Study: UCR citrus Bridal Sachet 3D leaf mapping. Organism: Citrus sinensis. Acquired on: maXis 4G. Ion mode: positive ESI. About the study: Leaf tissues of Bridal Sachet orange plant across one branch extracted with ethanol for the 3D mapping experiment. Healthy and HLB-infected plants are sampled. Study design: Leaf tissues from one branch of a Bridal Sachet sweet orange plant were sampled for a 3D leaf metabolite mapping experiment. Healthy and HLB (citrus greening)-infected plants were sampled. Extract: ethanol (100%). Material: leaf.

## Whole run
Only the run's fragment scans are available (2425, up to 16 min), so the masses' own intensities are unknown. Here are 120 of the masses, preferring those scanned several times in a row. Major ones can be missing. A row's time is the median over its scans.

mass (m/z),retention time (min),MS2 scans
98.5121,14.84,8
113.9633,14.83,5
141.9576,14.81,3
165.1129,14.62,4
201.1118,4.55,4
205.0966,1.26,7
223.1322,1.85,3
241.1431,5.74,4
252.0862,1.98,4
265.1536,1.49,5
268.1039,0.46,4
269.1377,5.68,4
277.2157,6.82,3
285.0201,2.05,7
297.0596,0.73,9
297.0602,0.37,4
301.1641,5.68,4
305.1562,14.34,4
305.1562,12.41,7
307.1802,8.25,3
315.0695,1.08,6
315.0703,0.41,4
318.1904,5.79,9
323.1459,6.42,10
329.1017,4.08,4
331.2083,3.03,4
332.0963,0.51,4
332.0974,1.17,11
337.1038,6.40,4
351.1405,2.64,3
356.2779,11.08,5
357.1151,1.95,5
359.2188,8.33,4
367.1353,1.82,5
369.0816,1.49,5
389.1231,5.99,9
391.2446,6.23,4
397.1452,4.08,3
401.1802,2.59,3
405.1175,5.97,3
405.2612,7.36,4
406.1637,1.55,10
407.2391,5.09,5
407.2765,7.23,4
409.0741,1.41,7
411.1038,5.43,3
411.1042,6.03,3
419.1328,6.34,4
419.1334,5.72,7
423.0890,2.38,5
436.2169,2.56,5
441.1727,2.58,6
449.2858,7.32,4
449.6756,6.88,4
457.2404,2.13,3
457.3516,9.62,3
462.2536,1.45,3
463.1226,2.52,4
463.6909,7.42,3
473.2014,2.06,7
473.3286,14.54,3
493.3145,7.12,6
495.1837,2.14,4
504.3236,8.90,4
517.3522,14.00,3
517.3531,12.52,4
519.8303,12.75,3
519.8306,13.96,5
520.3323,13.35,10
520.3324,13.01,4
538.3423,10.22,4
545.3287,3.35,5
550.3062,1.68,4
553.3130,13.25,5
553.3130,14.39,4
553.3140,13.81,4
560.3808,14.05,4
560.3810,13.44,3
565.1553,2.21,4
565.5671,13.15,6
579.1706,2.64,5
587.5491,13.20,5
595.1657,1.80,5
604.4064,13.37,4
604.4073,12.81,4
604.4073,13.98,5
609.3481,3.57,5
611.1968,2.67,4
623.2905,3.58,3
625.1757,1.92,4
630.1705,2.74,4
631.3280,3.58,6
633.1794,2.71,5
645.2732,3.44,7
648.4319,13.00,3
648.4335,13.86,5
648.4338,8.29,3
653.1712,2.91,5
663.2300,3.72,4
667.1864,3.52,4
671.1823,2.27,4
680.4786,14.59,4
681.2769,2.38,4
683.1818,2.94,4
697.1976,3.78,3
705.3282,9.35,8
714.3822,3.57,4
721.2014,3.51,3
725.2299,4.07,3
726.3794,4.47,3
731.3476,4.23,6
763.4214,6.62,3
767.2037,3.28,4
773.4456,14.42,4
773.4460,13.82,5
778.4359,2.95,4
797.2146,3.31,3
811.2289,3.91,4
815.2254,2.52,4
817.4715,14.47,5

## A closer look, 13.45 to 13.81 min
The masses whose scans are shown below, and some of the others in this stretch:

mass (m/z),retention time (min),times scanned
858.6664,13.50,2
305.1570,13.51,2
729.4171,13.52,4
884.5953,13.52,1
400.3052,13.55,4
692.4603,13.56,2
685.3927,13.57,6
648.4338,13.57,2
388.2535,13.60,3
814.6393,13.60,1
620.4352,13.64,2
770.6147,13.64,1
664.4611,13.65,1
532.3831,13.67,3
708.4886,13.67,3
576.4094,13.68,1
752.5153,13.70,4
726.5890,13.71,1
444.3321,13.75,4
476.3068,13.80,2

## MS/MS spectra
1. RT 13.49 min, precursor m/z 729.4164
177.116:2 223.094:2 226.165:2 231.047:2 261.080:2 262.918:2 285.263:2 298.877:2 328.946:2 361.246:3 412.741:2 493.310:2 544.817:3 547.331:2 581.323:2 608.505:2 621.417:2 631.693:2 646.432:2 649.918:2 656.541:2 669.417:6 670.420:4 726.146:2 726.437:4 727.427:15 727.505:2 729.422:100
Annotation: Ion formula C36H66KO12+; adduct and structure open. Another ion of the same compound would help confirm this.

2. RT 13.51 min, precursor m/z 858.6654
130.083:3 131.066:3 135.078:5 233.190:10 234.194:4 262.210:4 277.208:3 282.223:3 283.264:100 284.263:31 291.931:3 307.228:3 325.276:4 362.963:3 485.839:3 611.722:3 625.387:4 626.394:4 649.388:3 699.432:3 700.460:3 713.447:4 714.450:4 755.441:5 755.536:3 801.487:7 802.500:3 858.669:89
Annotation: [M+NH4]+ of C48H88O11; a weak lead is CCCCCCCCCCCCCCCC(=O)OCCOCCOCCOCCOCCOCCOCCOCCOCCOc1ccc(CCCCCCCC)cc1 or something close to it. (p = 0.52). Class: Benzene and substituted derivatives. A better scan would help confirm this.
Candidates for C48H88O11 [M+NH4]+, with the chance of each:
  CCCCCCCCCCCCCCCC(=O)OCCOCCOCCOCCOCCOCCOCCOCCOCCOc1ccc(CCCCCCCC)cc1: 38%
  CCCCCCCCCCCCCCCC(=O)OCCOCCOCCOCCOCCOCCOCCOCCOCCOc1ccc(C(C)(C)CC(C)(C)C)cc1 (in silico): 3%
  not listed: 59%
Annotated peaks:
  233.190 C16H25O+
  283.264 C18H35O2+
  858.669 C48H92NO11+ precursor

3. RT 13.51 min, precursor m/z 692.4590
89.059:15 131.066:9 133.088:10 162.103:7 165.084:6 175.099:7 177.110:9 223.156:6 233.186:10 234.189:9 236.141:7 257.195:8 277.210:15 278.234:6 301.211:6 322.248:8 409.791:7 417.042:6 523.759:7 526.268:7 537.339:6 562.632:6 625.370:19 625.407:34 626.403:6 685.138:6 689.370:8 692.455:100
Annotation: Best ion formula, uncertain: C35H66NO12+. This spectrum alone may not be enough to confirm it.

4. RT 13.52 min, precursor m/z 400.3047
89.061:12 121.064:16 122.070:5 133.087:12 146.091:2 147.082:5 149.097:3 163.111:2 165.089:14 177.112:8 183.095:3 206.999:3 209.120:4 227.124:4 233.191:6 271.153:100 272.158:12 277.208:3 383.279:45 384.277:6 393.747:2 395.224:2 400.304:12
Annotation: [M+NH4]+ of C22H38O5; best candidate, uncertain: Triton X-45(n=4), CC(C)(C)CC(C)(C)c1ccc(OCCOCCOCCOCCO)cc1. (p = 0.67). Class: Benzene and substituted derivatives.
Candidates for C22H38O5 [M+NH4]+, with the chance of each:
  Triton X-45(n=4), CC(C)(C)CC(C)(C)c1ccc(OCCOCCOCCOCCO)cc1: 67%
  CCCCCC(C)(C)c1ccc(OCCOCCOCCOCCO)cc1: 3%
  not listed: 30%
Annotated peaks:
  121.064 C8H9O+
  165.089 C10H13O2+
  271.153 C14H23O5+
  383.279 C22H39O5+ (NH3 lost)
  384.277 C21H38NO5+ (CH4 lost)
  400.304 C22H42NO5+ precursor

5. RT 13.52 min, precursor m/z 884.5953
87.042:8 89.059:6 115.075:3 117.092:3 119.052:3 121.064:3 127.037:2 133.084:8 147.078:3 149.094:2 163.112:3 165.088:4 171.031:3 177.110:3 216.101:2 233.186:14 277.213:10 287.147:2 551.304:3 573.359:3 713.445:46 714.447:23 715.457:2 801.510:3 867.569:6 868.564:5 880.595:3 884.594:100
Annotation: Losses from the precursor: NH3 to 867.569. Fragments with one fitting formula: 117.092 C6H13O2+, 89.059 C4H9O2+.

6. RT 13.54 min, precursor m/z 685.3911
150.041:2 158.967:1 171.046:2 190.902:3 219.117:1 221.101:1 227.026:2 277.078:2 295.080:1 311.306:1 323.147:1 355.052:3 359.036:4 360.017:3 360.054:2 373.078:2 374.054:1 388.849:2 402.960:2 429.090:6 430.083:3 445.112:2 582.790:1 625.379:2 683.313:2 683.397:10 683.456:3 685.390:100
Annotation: Ion formula C34H62KO11+; adduct and structure open. Another ion of the same compound would help confirm this.

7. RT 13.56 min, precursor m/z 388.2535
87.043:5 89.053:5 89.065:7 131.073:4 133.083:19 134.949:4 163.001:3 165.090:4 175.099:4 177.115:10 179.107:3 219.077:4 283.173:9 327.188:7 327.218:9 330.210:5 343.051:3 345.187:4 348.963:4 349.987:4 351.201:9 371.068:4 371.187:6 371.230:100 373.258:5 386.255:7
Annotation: Ion formula C16H38NO9+; adduct and structure open. A better scan would help confirm this.

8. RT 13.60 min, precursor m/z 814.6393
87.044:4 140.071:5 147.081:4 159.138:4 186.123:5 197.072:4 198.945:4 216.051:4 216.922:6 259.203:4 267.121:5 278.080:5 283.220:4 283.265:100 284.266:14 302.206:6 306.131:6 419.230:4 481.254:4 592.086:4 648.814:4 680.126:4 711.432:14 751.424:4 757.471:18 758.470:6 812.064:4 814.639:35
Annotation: C46H88NO10+; most likely C46H84O10 as [M+NH4]+. No structure assigned. A better scan would help confirm this. (p = 0.92).
Candidates for C46H84O10 [M+NH4]+, with the chance of each:
  CCCCCCCCCCCCCCCC(=O)OCCOCCOCCOCCOCCOCCOCCOCCOc1ccc(CCCCCCCC)cc1: 40%
  not listed: 60%
Annotated peaks:
  159.138 C9H19O2+
  259.203 C18H27O+
  267.121 C14H19O5+
  283.265 C18H35O2+
  306.131 C16H20NO5+
  814.639 C46H88NO10+ precursor

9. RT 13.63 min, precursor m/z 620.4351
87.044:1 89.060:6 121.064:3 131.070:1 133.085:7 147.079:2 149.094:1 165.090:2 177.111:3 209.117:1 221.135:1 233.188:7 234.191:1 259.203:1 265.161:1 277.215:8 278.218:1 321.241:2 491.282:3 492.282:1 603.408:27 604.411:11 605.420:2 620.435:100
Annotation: [M+NH4]+ of C32H58O10; best candidate, uncertain: Igepal CA, CC(C)(C)CC(C)(C)c1ccc(OCCOCCOCCOCCOCCOCCOCCOCCOCCO)cc1. (p = 0.60). Class: Benzene and substituted derivatives.
Candidates for C32H58O10 [M+NH4]+, with the chance of each:
  Igepal CA, CC(C)(C)CC(C)(C)c1ccc(OCCOCCOCCOCCOCCOCCOCCOCCOCCO)cc1: 60%
  CCCCCCCCc1ccc(OCCOCCOCCOCCOCCOCCOCCOCCOCCO)cc1: 13%
  not listed: 27%
Annotated peaks:
  89.060 C4H9O2+
  121.064 C8H9O+
  131.070 C6H11O3+
  133.085 C6H13O3+
  147.079 C10H11O+
  165.090 C10H13O2+
  177.111 C8H17O4+
  209.117 C12H17O3+
  233.188 C16H25O+
  277.215 C18H29O2+
  321.241 C20H33O3+
  491.282 C24H43O10+
  603.408 C32H59O10+ (NH3 lost)
  620.435 C32H62NO10+ precursor

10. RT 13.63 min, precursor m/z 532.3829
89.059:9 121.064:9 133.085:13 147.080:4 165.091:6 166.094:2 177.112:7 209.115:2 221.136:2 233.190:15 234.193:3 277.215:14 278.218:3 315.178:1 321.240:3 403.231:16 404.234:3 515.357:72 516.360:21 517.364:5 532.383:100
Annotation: [M+NH4]+ of C28H50O8, probably CC(C)(C)CC(C)(C)c1ccc(OCCOCCOCCOCCOCCOCCOCCO)cc1. (p = 0.76). Class: Benzene and substituted derivatives.
Candidates for C28H50O8 [M+NH4]+, with the chance of each:
  CC(C)(C)CC(C)(C)c1ccc(OCCOCCOCCOCCOCCOCCOCCO)cc1: 76%
  CCCCCC(C)(C)c1ccc(OCCOCCOCCOCCOCCOCCOCCO)cc1: 4%
  not listed: 20%
Annotated peaks:
  121.064 C8H9O+
  147.080 C10H11O+
  165.091 C10H13O2+
  233.190 C16H25O+
  277.215 C18H29O2+
  403.231 C20H35O8+
  515.357 C28H51O8+ (NH3 lost)
  532.383 C28H54NO8+ precursor

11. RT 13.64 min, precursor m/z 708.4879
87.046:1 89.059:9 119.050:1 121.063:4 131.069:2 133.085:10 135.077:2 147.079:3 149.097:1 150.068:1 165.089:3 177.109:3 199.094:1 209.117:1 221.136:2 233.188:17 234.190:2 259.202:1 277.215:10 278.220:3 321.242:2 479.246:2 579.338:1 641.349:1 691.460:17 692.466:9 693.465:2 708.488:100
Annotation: [M+NH4]+ of C36H66O12; best candidate, uncertain: Octoxynol-11, CC(C)(C)CC(C)(C)c1ccc(OCCOCCOCCOCCOCCOCCOCCOCCOCCOCCOCCO)cc1. (p = 0.51).
Candidates for C36H66O12 [M+NH4]+, with the chance of each:
  Octoxynol-11, CC(C)(C)CC(C)(C)c1ccc(OCCOCCOCCOCCOCCOCCOCCOCCOCCOCCOCCO)cc1: 51%
  CCCCCCCCc1ccc(OCCOCCOCCOCCOCCOCCOCCOCCOCCOCCOCCO)cc1: 11%
  not listed: 38%
Annotated peaks:
  89.059 C4H9O2+
  119.050 C8H7O+
  121.063 C8H9O+
  131.069 C6H11O3+
  133.085 C6H13O3+
  147.079 C10H11O+
  149.097 C10H13O+
  165.089 C10H13O2+
  199.094 C10H15O4+
  209.117 C12H17O3+
  221.136 C10H21O5+
  233.188 C16H25O+
  277.215 C18H29O2+
  321.242 C20H33O3+
  479.246 C22H39O11+
  579.338 C28H51O12+
  691.460 C36H67O12+ (NH3 lost)
  708.488 C36H70NO12+ precursor

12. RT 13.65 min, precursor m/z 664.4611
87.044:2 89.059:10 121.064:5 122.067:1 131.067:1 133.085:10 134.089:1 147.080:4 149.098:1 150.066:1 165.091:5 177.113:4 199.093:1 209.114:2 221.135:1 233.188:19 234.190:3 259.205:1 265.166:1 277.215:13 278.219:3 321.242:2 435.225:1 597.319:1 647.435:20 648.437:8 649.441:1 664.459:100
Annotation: [M+NH4]+ of C34H62O11; best candidate, uncertain: Oxtoxynol-10, CC(C)(C)CC(C)(C)c1ccc(OCCOCCOCCOCCOCCOCCOCCOCCOCCOCCO)cc1. (p = 0.59). Class: Benzene and substituted derivatives.
Candidates for C34H62O11 [M+NH4]+, with the chance of each:
  Oxtoxynol-10, CC(C)(C)CC(C)(C)c1ccc(OCCOCCOCCOCCOCCOCCOCCOCCOCCOCCO)cc1: 59%
  CCCCCCCCc1ccc(OCCOCCOCCOCCOCCOCCOCCOCCOCCOCCO)cc1: 10%
  CCCCCC(C)(C)c1ccc(OCCOCCOCCOCCOCCOCCOCCOCCOCCOCCO)cc1: 4%
  not listed: 27%
Annotated peaks:
  87.044 C4H7O2+
  89.059 C4H9O2+
  121.064 C8H9O+
  133.085 C6H13O3+
  147.080 C10H11O+
  165.091 C10H13O2+
  177.113 C8H17O4+
  233.188 C16H25O+
  259.205 C18H27O+
  277.215 C18H29O2+
  321.242 C20H33O3+
  435.225 C20H35O10+
  647.435 C34H63O11+ (NH3 lost)
  664.459 C34H66NO11+ precursor

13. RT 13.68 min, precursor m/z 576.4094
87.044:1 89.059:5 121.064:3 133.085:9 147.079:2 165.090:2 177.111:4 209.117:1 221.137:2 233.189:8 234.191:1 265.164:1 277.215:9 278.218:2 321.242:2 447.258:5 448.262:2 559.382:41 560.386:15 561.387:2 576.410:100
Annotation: [M+NH4]+ of C30H54O9, probably Anapoe-X-114, CC(C)(C)CC(C)(C)c1ccc(OCCOCCOCCOCCOCCOCCOCCOCCO)cc1. (p = 0.75). Class: Benzene and substituted derivatives.
Candidates for C30H54O9 [M+NH4]+, with the chance of each:
  Anapoe-X-114, CC(C)(C)CC(C)(C)c1ccc(OCCOCCOCCOCCOCCOCCOCCOCCO)cc1: 75%
  CCCCCCCCc1ccc(OCCOCCOCCOCCOCCOCCOCCOCCO)cc1: 4%
  not listed: 21%
Annotated peaks:
  89.059 C4H9O2+
  121.064 C8H9O+
  133.085 C6H13O3+
  165.090 C10H13O2+
  177.111 C8H17O4+
  221.137 C10H21O5+
  233.189 C16H25O+
  277.215 C18H29O2+
  447.258 C22H39O9+
  559.382 C30H55O9+ (NH3 lost)
  576.410 C30H58NO9+ precursor

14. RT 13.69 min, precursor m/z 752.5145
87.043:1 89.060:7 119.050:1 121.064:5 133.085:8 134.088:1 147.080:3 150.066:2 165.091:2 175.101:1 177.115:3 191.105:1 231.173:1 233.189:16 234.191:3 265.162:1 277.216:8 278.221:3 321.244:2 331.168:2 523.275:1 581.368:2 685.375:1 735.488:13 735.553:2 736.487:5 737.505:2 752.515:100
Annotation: Best ion formula, uncertain: C38H74NO13+. (p = 0.89).
Annotated peaks:
  87.043 C4H7O2+
  89.060 C4H9O2+
  119.050 C8H7O+
  121.064 C8H9O+
  133.085 C6H13O3+
  147.080 C10H11O+
  165.091 C10H13O2+
  191.105 C12H15O2+
  231.173 C16H23O+
  233.189 C16H25O+
  265.162 C12H25O6+
  277.216 C18H29O2+
  331.168 C23H23O2+
  523.275 C24H43O12+
  735.488 C38H71O13+ (NH3 lost)
  736.487 C37H70NO13+ (CH4 lost)
  752.515 C38H74NO13+ precursor

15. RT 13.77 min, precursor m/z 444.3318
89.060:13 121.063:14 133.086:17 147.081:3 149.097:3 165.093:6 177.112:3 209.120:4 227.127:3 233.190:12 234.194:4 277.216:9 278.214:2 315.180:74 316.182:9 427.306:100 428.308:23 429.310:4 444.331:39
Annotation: [M+NH4]+ of C24H42O6, probably CC(C)(C)CC(C)(C)c1ccc(OCCOCCOCCOCCOCCO)cc1. (p = 0.75). Class: Benzene and substituted derivatives.
Candidates for C24H42O6 [M+NH4]+, with the chance of each:
  CC(C)(C)CC(C)(C)c1ccc(OCCOCCOCCOCCOCCO)cc1: 75%
  CCCCCC(C)(C)c1ccc(OCCOCCOCCOCCOCCO)cc1: 5%
  not listed: 20%
Annotated peaks:
  121.063 C8H9O+
  233.190 C16H25O+
  315.180 C16H27O6+
  427.306 C24H43O6+ (NH3 lost)
  444.331 C24H46NO6+ precursor

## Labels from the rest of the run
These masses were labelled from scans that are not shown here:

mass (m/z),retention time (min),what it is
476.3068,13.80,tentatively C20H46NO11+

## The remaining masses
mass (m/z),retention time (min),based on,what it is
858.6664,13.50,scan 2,"tentatively CCCCCCCCCCCCCCCC(=O)OCCOCCOCCOCCOCCOCCOCCOCCOCCOc1ccc(CCCCCCCC)cc1 or an isomer, C48H88O11 [M+NH4]+, usually a lab contaminant"
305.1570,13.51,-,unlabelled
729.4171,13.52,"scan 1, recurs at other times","probably C36H66KO12+ (perhaps background, or a peak's tail)"
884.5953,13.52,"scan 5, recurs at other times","unlabelled (perhaps background, or a peak's tail)"
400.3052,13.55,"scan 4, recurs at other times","tentatively Triton X-45(n=4), C22H38O5 [M+NH4]+, usually a lab contaminant (perhaps background, or a peak's tail)"
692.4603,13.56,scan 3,tentatively C35H66NO12+
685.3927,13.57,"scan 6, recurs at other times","probably C34H62KO11+ (perhaps background, or a peak's tail)"
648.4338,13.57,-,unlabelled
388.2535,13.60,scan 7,probably C16H38NO9+
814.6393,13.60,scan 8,probably C46H84O10 [M+NH4]+
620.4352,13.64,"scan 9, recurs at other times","tentatively Igepal CA, C32H58O10 [M+NH4]+, usually a lab contaminant (perhaps background, or a peak's tail)"
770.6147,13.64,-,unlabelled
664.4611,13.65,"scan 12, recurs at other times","tentatively Oxtoxynol-10, C34H62O11 [M+NH4]+, usually a lab contaminant (perhaps background, or a peak's tail)"
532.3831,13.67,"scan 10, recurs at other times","likely CC(C)(C)CC(C)(C)c1ccc(OCCOCCOCCOCCOCCOCCOCCO)cc1, C28H50O8 [M+NH4]+, usually a lab contaminant (perhaps background, or a peak's tail)"
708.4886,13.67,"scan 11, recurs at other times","tentatively Octoxynol-11, C36H66O12 [M+NH4]+, usually a lab contaminant (perhaps background, or a peak's tail)"
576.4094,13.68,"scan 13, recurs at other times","likely Anapoe-X-114, C30H54O9 [M+NH4]+, usually a lab contaminant (perhaps background, or a peak's tail)"
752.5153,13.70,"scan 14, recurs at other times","tentatively C38H74NO13+ (perhaps background, or a peak's tail)"
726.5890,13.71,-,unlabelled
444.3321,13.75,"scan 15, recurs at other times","likely CC(C)(C)CC(C)(C)c1ccc(OCCOCCOCCOCCOCCO)cc1, C24H42O6 [M+NH4]+, usually a lab contaminant (perhaps background, or a peak's tail)"